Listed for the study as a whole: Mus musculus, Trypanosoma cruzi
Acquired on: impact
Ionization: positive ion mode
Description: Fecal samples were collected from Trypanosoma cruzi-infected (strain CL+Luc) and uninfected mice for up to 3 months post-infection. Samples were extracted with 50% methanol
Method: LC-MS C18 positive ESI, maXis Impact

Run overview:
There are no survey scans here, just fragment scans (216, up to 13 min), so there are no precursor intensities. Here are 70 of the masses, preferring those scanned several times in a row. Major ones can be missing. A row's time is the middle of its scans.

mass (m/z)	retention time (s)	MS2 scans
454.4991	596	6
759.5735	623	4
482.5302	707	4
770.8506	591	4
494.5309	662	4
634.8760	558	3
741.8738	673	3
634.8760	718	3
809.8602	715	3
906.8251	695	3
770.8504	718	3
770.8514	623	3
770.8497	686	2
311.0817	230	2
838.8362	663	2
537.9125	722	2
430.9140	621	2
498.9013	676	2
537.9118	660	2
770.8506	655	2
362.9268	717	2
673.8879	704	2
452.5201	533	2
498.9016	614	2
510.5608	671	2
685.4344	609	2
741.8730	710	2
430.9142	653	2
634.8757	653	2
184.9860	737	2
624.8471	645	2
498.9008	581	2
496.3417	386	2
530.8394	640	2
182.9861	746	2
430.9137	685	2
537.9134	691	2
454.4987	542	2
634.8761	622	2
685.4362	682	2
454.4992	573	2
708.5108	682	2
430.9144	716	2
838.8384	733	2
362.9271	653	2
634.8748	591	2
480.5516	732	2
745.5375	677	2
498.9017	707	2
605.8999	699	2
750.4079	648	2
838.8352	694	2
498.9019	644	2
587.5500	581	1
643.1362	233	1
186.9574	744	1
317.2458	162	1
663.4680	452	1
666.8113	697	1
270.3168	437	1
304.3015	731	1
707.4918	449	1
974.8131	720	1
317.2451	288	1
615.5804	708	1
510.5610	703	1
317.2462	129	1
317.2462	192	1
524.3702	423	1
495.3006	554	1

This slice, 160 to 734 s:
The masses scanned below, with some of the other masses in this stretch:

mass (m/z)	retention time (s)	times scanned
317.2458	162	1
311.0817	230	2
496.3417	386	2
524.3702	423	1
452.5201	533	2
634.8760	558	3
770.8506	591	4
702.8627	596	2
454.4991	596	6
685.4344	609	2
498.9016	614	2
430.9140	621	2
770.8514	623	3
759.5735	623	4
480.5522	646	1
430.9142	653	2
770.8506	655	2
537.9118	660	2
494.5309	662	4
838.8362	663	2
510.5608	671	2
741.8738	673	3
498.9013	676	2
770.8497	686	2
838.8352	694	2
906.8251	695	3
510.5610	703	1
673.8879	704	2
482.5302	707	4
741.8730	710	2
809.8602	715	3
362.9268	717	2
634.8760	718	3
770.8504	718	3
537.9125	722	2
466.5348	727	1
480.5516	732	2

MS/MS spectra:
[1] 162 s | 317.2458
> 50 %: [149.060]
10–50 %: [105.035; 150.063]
Best ion formula, uncertain: C19H34NaO2+. Another ion of the same compound would help confirm this.

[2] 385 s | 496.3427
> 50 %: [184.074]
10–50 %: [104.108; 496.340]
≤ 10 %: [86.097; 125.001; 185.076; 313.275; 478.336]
Level 3: LPC 16:0 | C24H50NO7P | [M+H]+. Branching and the place of the chain on the backbone are not determined.
Peak formulas, by exact mass:
  86.097: C5H12N+
  104.108: C5H14NO+
  125.001: C2H6O4P+
  184.074: C5H15NO4P+
  313.275: C19H37O3+
  478.336: C24H49NO6P+ (loss of H2O)
  496.340: precursor

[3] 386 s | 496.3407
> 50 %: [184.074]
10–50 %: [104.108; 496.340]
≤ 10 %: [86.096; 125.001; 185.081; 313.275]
lysophosphatidylcholine; LPC 16:0; C24H50NO7P; [M+H]+. The spectrum gives chain length, not branching or attachment site.
Peak formulas, by exact mass:
  86.096: C5H12N+
  104.108: C5H14NO+
  125.001: C2H6O4P+
  184.074: C5H15NO4P+
  185.081: C9H13O4+
  313.275: C19H37O3+
  496.340: precursor

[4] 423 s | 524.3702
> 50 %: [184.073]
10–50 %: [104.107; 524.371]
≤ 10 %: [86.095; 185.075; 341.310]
Ion formula C26H55NO7P+; adduct and structure open. Class: Glycerophospholipids.
Peak formulas, by exact mass:
  104.107: C5H14NO+
  184.073: C5H15NO4P+
  524.371: precursor

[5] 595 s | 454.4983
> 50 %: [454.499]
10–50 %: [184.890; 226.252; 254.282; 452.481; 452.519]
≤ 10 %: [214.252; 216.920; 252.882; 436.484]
Ion formula C30H64NO+; adduct and structure open. This scan alone may not settle the call.

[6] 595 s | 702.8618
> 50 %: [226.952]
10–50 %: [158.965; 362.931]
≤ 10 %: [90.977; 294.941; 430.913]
Reads as salt cluster ion. This scan alone may not settle the call.

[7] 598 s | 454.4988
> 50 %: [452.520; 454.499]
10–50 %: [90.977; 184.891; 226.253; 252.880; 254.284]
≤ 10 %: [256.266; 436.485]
Ion formula C30H64NO+; adduct and structure open. This scan alone may not settle the call.

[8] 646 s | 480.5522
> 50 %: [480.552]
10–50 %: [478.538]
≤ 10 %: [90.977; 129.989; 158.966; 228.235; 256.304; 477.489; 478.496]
Best ion formula, uncertain: C33H70N+.

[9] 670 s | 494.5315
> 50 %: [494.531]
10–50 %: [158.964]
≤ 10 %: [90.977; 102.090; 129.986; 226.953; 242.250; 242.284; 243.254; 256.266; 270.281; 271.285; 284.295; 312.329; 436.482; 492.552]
Reads as inorganic or metal-containing ion.

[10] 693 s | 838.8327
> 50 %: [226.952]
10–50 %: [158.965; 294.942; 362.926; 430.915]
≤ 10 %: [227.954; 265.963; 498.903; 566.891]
Reads as salt cluster ion.

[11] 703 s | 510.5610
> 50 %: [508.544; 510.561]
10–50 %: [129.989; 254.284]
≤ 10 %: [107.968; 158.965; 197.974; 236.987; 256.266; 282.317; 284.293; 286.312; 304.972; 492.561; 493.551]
Tentative formulas, best first: C34H72NO+ 0.50. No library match.

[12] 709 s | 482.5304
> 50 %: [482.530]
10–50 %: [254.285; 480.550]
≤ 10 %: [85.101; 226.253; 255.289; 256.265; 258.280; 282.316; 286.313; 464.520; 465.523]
Likely formula C32H67NO ([M+H]+, ion C32H68NO+).

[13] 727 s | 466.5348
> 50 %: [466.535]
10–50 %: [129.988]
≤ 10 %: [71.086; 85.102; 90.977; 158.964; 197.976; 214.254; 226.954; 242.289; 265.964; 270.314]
Reads as inorganic or metal-containing ion.

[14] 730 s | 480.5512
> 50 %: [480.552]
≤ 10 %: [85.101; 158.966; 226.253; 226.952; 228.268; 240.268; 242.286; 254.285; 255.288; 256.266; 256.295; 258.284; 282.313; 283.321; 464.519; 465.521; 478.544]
Ion formula C33H70N+; adduct and structure open. Class: Organonitrogen compounds.
Peak formulas, by exact mass:
  85.101: C6H13+
  226.253: C15H32N+
  228.268: C15H34N+
  240.268: C16H34N+
  242.286: C16H36N+
  254.285: C17H36N+
  464.519: C32H66N+ (loss of CH4)
  480.552: precursor

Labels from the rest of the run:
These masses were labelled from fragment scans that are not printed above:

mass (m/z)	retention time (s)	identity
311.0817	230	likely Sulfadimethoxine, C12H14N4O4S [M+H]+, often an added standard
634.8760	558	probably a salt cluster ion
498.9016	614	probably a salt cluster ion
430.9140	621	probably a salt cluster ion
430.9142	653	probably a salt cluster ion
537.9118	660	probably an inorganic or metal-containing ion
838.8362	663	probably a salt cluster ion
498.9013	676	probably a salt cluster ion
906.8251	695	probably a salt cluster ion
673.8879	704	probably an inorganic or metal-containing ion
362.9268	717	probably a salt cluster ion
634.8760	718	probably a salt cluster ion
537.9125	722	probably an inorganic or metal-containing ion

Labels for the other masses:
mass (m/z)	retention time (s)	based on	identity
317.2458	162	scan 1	tentatively C19H34NaO2+
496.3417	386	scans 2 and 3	LPC 16:0, C24H50NO7P [M+H]+
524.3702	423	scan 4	C26H55NO7P+
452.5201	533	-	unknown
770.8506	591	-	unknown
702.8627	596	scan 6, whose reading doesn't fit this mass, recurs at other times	unknown (perhaps background, or a peak's tail)
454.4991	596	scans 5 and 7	probably C30H64NO+
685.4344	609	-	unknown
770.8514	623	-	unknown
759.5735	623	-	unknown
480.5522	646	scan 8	tentatively C33H70N+
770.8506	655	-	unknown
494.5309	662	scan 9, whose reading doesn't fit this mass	unknown
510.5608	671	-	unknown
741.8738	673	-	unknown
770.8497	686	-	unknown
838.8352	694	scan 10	probably a salt cluster ion
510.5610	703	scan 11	unknown
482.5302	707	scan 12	probably C32H67NO [M+H]+
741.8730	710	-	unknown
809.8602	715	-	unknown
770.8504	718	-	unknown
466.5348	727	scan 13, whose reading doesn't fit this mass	unknown
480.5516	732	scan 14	C33H70N+